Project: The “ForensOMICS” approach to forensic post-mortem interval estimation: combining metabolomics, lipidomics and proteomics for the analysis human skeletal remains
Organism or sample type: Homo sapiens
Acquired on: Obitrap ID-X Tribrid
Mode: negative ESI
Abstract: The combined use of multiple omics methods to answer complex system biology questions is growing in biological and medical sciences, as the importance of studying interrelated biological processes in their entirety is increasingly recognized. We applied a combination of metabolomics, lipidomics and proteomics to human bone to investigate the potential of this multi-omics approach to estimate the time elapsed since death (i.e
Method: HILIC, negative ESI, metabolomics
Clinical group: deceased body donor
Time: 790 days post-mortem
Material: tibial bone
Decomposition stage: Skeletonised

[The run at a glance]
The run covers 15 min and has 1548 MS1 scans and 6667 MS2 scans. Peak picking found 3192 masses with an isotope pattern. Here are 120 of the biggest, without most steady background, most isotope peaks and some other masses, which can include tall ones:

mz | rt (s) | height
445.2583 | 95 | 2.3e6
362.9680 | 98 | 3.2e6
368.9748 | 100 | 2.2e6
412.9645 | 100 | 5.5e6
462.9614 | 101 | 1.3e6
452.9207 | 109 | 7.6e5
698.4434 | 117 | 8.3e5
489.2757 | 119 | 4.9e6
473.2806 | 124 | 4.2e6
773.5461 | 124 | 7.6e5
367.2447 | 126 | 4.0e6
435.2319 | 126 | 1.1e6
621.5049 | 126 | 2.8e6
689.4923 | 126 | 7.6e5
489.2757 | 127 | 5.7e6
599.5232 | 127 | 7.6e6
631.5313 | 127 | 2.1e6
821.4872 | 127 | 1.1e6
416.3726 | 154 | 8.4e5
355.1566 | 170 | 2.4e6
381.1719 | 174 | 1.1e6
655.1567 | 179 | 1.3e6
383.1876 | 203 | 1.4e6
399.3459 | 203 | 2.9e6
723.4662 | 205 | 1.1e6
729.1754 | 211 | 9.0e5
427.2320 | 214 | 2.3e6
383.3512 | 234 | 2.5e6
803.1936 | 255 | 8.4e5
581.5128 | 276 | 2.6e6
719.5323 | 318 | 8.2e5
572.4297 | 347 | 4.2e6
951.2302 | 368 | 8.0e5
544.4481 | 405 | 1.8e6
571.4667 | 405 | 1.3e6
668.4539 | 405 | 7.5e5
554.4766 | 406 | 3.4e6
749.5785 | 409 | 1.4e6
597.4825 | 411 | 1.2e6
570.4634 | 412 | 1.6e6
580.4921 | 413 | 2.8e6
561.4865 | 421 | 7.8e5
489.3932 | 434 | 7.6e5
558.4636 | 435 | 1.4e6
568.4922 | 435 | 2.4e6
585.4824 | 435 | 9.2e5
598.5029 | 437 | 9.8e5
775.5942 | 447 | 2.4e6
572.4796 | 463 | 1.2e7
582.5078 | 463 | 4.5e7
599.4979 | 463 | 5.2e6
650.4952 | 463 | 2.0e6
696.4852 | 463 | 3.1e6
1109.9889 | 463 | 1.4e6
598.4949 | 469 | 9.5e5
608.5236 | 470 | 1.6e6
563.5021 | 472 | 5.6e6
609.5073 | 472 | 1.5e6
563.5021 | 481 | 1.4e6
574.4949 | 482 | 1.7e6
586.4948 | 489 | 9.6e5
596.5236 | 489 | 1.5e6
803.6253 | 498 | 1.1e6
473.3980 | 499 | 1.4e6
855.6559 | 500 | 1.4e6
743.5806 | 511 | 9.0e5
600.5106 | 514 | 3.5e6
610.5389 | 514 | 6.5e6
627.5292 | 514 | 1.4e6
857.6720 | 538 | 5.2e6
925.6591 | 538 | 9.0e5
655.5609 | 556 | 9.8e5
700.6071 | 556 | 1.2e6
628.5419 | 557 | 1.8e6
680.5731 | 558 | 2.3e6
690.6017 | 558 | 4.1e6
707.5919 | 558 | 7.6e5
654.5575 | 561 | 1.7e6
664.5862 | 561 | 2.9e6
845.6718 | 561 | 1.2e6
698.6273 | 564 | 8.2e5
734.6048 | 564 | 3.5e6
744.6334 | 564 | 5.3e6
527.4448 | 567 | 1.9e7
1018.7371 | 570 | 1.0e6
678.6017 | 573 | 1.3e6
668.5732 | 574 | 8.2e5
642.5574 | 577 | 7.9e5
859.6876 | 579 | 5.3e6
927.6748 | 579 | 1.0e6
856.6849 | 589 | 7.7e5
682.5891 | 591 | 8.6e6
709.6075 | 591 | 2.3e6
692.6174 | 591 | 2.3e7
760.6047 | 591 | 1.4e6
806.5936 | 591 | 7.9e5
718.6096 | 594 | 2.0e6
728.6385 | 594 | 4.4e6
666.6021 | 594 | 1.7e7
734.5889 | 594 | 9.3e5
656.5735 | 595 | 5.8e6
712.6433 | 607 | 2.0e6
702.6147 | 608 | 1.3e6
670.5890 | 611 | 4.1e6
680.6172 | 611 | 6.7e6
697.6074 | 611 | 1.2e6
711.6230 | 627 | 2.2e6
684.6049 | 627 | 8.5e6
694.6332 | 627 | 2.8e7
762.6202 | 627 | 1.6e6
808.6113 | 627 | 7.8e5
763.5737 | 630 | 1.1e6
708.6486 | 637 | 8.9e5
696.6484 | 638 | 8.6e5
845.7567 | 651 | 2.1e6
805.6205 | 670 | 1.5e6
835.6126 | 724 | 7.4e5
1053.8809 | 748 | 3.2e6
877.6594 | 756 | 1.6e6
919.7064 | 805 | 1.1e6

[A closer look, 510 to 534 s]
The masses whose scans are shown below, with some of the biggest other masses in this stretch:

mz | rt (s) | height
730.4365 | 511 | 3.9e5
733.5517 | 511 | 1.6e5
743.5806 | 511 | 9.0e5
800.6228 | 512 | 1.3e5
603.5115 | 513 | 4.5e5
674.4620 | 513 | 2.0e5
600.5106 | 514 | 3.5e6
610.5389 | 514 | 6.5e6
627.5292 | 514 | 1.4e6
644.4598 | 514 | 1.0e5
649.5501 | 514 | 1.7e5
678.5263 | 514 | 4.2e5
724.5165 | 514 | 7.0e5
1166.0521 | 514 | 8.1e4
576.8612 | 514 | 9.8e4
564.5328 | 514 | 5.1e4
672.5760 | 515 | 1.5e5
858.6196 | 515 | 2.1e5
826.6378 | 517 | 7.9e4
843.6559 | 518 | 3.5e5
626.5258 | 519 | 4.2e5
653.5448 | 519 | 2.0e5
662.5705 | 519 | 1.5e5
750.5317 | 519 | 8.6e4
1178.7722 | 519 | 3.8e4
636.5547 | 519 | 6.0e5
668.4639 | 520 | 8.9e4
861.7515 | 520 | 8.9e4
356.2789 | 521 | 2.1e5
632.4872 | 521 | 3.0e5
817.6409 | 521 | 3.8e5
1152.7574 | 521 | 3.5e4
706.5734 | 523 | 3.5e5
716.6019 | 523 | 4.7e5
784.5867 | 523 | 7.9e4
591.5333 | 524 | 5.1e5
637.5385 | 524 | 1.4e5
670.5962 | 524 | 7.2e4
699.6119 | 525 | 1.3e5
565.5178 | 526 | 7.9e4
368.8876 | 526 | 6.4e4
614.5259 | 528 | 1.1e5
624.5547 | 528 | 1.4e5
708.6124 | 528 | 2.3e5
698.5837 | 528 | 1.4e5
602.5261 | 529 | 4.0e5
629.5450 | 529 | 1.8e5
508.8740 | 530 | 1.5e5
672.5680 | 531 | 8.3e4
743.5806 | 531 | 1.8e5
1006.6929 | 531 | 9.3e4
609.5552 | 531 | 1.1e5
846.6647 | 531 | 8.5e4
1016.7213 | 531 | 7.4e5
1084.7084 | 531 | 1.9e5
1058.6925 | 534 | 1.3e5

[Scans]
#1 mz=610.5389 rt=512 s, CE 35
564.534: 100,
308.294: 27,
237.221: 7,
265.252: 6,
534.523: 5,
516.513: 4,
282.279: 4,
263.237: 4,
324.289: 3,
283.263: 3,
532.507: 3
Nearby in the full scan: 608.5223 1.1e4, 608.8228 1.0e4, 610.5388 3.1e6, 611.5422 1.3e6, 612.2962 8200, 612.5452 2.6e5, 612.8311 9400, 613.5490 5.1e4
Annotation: The ion is C37H72NO5-. Likely class: Sphingolipids.
Peaks:
- m/z 237.221 C16H29O-
- m/z 265.252 C18H33O-
- m/z 308.294 C20H38NO-
- m/z 516.513 C35H66NO- (C2H6O4 lost)
- m/z 534.523 C35H68NO2- (C2H4O3 lost)
- m/z 564.534 C36H70NO3- (CH2O2 lost)

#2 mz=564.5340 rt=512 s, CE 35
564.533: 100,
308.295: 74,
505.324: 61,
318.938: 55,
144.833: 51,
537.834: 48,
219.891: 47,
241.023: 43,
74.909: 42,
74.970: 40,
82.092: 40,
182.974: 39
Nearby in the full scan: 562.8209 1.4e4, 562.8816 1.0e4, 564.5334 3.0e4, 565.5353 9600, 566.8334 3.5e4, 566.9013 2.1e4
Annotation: Elutes with scan 1, and together they fit one molecule, C36H71NO3, as [M+HCOO]- there and [M-H]- here. Without that clue: Reads as inorganic or metal-containing ion.

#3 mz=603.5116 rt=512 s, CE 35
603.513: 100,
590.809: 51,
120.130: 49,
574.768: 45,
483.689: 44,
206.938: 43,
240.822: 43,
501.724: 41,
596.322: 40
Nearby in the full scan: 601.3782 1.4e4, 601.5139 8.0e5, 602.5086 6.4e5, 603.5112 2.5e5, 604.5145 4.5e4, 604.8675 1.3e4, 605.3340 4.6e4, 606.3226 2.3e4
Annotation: Reads as inorganic or metal-containing ion.

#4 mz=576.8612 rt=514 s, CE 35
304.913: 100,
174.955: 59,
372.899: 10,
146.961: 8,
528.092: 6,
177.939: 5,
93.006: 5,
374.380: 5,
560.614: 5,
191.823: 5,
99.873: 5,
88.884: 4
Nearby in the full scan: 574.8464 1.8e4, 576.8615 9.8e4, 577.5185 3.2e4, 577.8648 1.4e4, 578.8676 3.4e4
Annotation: Reads as inorganic or metal-containing ion.

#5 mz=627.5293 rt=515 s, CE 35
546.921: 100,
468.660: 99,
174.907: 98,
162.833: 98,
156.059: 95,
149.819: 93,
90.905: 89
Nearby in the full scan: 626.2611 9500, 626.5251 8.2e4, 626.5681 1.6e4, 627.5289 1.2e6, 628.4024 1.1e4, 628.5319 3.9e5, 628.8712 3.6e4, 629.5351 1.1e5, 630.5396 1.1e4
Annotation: Elutes with scan 1, and the two masses fit one molecule, C36H71NO3, as [M+HCOO]- there and [M+NO3]- here. From this scan alone: Reads as inorganic or metal-containing ion.

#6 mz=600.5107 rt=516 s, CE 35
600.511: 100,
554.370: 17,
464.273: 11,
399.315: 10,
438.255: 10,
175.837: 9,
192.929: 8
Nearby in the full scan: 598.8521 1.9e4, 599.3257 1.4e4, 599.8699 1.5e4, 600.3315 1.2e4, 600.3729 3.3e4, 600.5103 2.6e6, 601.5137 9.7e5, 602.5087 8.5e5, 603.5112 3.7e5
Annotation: Appears at about the same time as scan 1, and the two masses fit one molecule, C36H71NO3, as [M+HCOO]- there and [M+Cl]- here. That would make the ion C36H71ClNO3-.

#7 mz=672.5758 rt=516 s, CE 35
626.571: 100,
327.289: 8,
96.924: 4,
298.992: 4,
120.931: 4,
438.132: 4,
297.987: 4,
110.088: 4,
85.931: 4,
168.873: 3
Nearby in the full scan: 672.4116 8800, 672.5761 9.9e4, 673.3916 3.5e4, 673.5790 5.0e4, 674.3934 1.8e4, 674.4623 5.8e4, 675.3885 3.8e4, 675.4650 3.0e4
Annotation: Tentative composition C39H78NO7-.
Peaks:
- m/z 327.289 C20H39O3-
- m/z 626.571 C38H76NO5- (CH2O2 lost)

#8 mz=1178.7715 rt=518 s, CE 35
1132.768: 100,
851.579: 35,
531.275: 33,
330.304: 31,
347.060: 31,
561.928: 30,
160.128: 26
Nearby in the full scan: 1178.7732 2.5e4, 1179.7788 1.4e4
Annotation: The ion is C61H112NO20-. Likely class: Sphingolipids. This scan alone may not settle the call.
Peaks:
- m/z 347.060 C13H15O11-
- m/z 1132.768 C60H110NO18- (CH2O2 lost)

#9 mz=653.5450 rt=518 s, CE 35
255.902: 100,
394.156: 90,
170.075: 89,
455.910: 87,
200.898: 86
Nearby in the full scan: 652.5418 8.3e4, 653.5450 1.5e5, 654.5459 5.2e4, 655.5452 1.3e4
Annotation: Reads as inorganic or metal-containing ion.

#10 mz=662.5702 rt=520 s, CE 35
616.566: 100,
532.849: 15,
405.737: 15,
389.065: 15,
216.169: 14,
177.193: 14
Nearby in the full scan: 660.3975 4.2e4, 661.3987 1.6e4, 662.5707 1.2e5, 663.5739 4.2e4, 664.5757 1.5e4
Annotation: Tentative composition C41H76NO5-.
Peaks:
- m/z 616.566 C40H74NO3- (CH2O2 lost)

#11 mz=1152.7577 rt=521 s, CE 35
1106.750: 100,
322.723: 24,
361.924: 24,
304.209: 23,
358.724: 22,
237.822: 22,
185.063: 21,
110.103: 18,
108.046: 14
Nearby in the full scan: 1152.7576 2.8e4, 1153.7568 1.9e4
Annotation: The ion is C59H110NO20-. Likely class: Sphingolipids. This scan alone may not settle the call.
Peaks:
- m/z 108.046 C6H6NO-
- m/z 304.209 C15H30NO5-
- m/z 1106.750 C58H108NO18- (CH2O2 lost)

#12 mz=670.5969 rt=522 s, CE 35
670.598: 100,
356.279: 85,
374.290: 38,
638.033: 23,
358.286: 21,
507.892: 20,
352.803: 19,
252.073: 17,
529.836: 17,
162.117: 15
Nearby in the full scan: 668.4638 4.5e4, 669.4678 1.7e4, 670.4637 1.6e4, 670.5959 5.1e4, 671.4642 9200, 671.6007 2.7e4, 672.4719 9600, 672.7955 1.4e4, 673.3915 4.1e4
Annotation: Tentative composition C40H80NO6-. This scan alone may not settle the call.

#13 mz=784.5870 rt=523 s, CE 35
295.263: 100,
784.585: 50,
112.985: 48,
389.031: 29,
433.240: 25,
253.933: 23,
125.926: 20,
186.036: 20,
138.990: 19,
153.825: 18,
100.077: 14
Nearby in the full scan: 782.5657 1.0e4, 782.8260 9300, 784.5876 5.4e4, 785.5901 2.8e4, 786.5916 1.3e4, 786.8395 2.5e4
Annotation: Appears at about the same time as scan 12, and the two masses fit one molecule, C40H81NO6, as [M-H]- there and [M+CF3COO]- here. From this scan alone: Tentative composition C44H83NO8P-.

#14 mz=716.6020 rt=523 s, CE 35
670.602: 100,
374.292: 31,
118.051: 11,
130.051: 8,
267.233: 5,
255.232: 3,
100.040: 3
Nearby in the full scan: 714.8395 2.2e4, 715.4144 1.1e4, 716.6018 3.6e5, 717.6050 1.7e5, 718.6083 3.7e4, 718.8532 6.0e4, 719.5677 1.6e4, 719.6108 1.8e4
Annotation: Appears at about the same time as scan 12, and the two masses fit one molecule, C40H81NO6, as [M-H]- there and [M+HCOO]- here. So this ion is probably C41H82NO8-.
Peaks:
- m/z 118.051 C4H8NO3-
- m/z 130.051 C5H8NO3-
- m/z 267.233 C17H31O2-
- m/z 374.292 C20H40NO5-
- m/z 670.602 C40H80NO6- (CH2O2 lost)

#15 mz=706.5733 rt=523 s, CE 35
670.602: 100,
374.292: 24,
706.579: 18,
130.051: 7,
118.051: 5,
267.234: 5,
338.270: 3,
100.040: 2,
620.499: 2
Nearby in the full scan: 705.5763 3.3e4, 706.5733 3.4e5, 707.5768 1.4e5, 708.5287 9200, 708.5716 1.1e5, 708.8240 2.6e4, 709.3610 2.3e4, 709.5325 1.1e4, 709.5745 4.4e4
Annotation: Elutes with scan 12, and the two masses fit one molecule, C40H81NO6, as [M-H]- there and [M+Cl]- here. Tentatively the lipid Cer 40:0;O5 (C40H81NO6, [M+Cl]-). This ion alone may not settle the call.
Peaks:
- m/z 118.051 C4H8NO3-
- m/z 130.051 C5H8NO3-
- m/z 267.234 C17H31O2-
- m/z 374.292 C20H40NO5-
- m/z 670.602 C40H80NO6- (HCl lost)
- m/z 706.579 C40H81ClNO6- (precursor)

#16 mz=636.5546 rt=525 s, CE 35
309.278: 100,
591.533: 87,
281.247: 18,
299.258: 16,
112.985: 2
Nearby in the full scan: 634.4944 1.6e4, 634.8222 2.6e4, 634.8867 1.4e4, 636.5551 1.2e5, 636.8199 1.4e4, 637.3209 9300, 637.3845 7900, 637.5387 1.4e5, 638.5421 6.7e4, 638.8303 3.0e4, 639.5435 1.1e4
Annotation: Tentative composition C39H74NO5-. This scan alone may not settle the call.
Peaks:
- m/z 281.247 C18H33O2-
- m/z 299.258 C18H35O3-
- m/z 309.278 C20H37O2-
- m/z 591.533 C38H71O4- (CH3NO lost)

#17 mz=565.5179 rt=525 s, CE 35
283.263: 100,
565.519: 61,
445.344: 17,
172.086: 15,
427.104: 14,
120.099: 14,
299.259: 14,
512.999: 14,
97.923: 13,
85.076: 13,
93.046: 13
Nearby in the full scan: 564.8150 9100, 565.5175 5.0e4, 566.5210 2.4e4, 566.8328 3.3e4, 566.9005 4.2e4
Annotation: Ion C36H69O4-, likely [M-H]- of C36H70O4; structure open.
Peaks:
- m/z 283.263 C18H35O2-
- m/z 299.259 C18H35O3-
- m/z 565.519 C36H69O4- (precursor)
Candidates for C36H70O4 [M-H]-, with the chance of each:
- 2-octadecanoyloxyoctadecanoic acid, CCCCCCCCCCCCCCCCCC(=O)OC(CCCCCCCCCCCCCCCC)C(=O)O (14%)
- 6-octadecanoyloxyoctadecanoic acid, CCCCCCCCCCCCCCCCCC(=O)OC(CCCCCCCCCCCC)CCCCC(=O)O (10%)
- 16-octadecanoyloxyoctadecanoic acid, CCCCCCCCCCCCCCCCCC(=O)OC(CC)CCCCCCCCCCCCCCC(=O)O (7%)
- 5-octadecanoyloxyoctadecanoic acid, CCCCCCCCCCCCCCCCCC(=O)OC(CCCCCCCCCCCCC)CCCC(=O)O (6%)
- 10-octadecanoyloxyoctadecanoic acid, CCCCCCCCCCCCCCCCCC(=O)OC(CCCCCCCC)CCCCCCCCC(=O)O (5%)
- something else (58%)

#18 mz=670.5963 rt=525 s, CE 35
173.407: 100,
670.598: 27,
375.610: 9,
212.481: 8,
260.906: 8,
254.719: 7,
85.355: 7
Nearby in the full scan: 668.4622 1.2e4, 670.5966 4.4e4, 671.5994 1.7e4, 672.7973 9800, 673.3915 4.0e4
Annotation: Comes out with scan 15, and the two masses fit one molecule, C40H81NO6, as [M+Cl]- there and [M-H]- here. So this ion is probably C40H80NO6-.

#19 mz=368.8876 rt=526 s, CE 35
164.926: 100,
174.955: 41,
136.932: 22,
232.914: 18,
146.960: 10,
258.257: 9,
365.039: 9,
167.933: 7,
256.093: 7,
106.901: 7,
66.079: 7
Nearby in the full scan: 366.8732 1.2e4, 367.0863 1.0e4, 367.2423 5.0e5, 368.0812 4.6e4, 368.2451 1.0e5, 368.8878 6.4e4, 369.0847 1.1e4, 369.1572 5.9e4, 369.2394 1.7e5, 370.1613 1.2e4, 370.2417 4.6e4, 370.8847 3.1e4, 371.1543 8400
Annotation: Reads as inorganic or metal-containing ion. The spectrum may be mixed.

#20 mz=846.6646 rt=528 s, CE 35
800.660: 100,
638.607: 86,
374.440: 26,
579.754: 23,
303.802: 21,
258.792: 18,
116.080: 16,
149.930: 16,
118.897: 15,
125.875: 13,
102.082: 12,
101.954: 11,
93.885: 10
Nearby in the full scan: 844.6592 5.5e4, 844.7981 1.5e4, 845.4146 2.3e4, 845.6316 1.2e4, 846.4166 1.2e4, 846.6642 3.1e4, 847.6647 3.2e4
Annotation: Tentative composition C47H92NO11-. This scan alone may not settle the call.
Peaks:
- m/z 638.607 C40H80NO4-
- m/z 800.660 C46H90NO9- (CH2O2 lost)

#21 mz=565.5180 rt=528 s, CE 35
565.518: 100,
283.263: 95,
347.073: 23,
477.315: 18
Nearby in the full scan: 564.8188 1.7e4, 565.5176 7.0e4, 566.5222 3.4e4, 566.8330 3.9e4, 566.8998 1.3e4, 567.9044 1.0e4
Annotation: Ion C36H69O4-, likely [M-H]- of C36H70O4; structure open. Likely class: Fatty Acyls.
Peaks:
- m/z 283.263 C18H35O2-
- m/z 565.518 C36H69O4- (precursor)
Candidates for C36H70O4 [M-H]-, with the chance of each:
- 2-octadecanoyloxyoctadecanoic acid, CCCCCCCCCCCCCCCCCC(=O)OC(CCCCCCCCCCCCCCCC)C(=O)O (18%)
- CCCCCCCCCCCCCCCCCC(=O)OC(CCCCCC)CCCCCCCCCCC(=O)O (7%)
- 10-octadecanoyloxyoctadecanoic acid, CCCCCCCCCCCCCCCCCC(=O)OC(CCCCCCCC)CCCCCCCCC(=O)O (7%)
- 17-octadecanoyloxyoctadecanoic acid, CCCCCCCCCCCCCCCCCC(=O)OC(C)CCCCCCCCCCCCCCCC(=O)O (6%)
- 3-octadecanoyloxyoctadecanoic acid, CCCCCCCCCCCCCCCCCC(=O)OC(CCCCCCCCCCCCCCC)CC(=O)O (5%)
- something else (57%)

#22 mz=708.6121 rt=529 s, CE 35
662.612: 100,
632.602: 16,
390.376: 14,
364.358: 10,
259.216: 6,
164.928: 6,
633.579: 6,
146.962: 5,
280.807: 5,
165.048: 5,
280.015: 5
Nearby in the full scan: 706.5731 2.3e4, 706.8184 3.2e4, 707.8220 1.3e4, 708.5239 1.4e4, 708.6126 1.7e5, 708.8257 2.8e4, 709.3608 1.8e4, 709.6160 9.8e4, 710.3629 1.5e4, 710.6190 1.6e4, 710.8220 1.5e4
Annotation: Tentatively the lipid Cer 42:2;O3 (C42H81NO4, [M+HCOO]-).
Peaks:
- m/z 364.358 C24H46NO-
- m/z 390.376 C26H48NO-
- m/z 632.602 C41H78NO3- (C2H4O3 lost)
- m/z 633.579 C41H77O4- (C2H5NO2 lost)
- m/z 662.612 C42H80NO4- (CH2O2 lost)

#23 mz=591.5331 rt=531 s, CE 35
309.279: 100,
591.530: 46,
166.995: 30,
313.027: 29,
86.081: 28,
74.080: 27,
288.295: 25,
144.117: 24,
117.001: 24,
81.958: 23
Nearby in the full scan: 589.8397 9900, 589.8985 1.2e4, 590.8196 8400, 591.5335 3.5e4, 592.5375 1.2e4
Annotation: Tentative composition C38H71O4-.

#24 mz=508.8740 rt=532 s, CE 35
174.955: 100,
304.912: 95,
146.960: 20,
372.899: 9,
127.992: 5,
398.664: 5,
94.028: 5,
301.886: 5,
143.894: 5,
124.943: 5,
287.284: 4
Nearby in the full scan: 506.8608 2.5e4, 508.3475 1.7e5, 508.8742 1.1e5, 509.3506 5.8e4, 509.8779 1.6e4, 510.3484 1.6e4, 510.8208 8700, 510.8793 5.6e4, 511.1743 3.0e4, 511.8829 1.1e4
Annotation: Reads as inorganic or metal-containing ion. The spectrum may be mixed.

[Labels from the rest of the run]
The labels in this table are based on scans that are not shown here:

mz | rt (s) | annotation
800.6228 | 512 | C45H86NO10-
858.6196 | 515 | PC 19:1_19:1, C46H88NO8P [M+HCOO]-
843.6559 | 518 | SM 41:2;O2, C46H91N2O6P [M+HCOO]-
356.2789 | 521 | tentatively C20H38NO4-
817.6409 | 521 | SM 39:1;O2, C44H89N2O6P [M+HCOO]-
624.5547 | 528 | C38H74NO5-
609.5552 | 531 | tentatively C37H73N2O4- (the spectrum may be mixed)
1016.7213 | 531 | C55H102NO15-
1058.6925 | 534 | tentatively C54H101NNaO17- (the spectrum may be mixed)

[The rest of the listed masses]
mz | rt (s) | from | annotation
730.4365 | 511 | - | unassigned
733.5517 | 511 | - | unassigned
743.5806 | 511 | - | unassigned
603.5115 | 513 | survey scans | probably an isotope peak of 600.5106
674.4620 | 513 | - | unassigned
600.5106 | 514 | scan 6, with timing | probably [M+Cl]- of the molecule that gives 610.5389 (C36H71NO3)
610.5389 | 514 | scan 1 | C37H72NO5-, which with 564.5328, 600.5106, 627.5292 and 678.5263 fits [M+HCOO]- of C36H71NO3
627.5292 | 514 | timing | probably [M+NO3]- of the molecule that gives 610.5389 (C36H71NO3)
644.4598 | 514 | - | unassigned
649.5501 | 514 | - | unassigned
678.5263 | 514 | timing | probably [M+HCOO+HCOONa]- of the molecule that gives 610.5389 (C36H71NO3)
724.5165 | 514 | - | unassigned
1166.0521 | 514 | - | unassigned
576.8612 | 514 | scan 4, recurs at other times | probably an inorganic or metal-containing ion (perhaps background, or a peak's tail)
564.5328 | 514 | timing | probably [M-H]- of the molecule that gives 610.5389 (C36H71NO3)
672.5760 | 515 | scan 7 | tentatively C39H78NO7-
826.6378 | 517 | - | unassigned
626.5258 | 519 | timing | probably [M+Cl]- of the molecule that gives 636.5547 (tentatively C38H73NO3)
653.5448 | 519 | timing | probably [M+NO3]- of the molecule that gives 636.5547 (tentatively C38H73NO3)
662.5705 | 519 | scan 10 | tentatively C41H76NO5-
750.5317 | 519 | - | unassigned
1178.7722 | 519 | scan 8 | probably C61H112NO20-
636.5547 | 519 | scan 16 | tentatively C39H74NO5-, which with 626.5258 and 653.5448 fits [M+HCOO]- of C38H73NO3
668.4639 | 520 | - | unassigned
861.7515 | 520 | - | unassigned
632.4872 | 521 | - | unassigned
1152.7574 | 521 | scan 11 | probably C59H110NO20-
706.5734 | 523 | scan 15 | tentatively Cer 40:0;O5, C40H81NO6 [M+Cl]-
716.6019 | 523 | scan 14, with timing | probably [M+HCOO]- of the molecule that gives 706.5734 (tentatively Cer 40:0;O5)
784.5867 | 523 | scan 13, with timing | tentatively C44H83NO8P-, though it may just be [M+CF3COO]- of the molecule that gives 706.5734 (tentatively Cer 40:0;O5)
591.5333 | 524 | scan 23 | tentatively C38H71O4-
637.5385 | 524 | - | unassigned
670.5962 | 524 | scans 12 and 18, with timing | probably [M-H]- of the molecule that gives 706.5734 (tentatively Cer 40:0;O5)
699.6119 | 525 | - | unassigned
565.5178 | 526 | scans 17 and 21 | probably C36H70O4 [M-H]-
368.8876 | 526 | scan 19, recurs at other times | probably an inorganic or metal-containing ion (perhaps background, or a peak's tail)
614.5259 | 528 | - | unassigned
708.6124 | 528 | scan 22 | tentatively Cer 42:2;O3, C42H81NO4 [M+HCOO]-
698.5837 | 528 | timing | probably [M+Cl]- of the molecule that gives 708.6124 (tentatively Cer 42:2;O3)
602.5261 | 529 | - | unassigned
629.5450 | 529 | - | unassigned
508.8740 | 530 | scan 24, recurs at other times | probably an inorganic or metal-containing ion (perhaps background, or a peak's tail)
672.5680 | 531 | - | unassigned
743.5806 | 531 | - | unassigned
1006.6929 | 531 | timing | probably [M+Cl]- of the molecule that gives 1016.7213 (C54H101NO13)
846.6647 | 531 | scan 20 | tentatively C47H92NO11-
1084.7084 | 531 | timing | probably [M+HCOO+HCOONa]- of the molecule that gives 1016.7213 (C54H101NO13)

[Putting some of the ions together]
- At 514 s, 5 masses probably come from one molecule, C36H71NO3: 610.5389 [M+HCOO]-, 564.5328 [M-H]-, 600.5106 [M+Cl]-, 627.5292 [M+NO3]- and 678.5263 [M+HCOO+HCOONa]-.
- At 519 s, 3 masses probably come from one molecule, C38H73NO3: 636.5547 [M+HCOO]-, 626.5258 [M+Cl]- and 653.5448 [M+NO3]-.
- At 523 s, 3 masses probably come from one molecule, tentatively Cer 40:0;O5 (C40H81NO6): 706.5734 [M+Cl]-, 670.5962 [M-H]- and 716.6019 [M+HCOO]-.
- At 528 s, 2 masses probably come from one molecule, tentatively Cer 42:2;O3 (C42H81NO4): 708.6124 [M+HCOO]- and 698.5837 [M+Cl]-.
- At 531 s, 3 masses probably come from one molecule, C54H101NO13: 1016.7213 [M+HCOO]-, 1006.6929 [M+Cl]- and 1084.7084 [M+HCOO+HCOONa]-.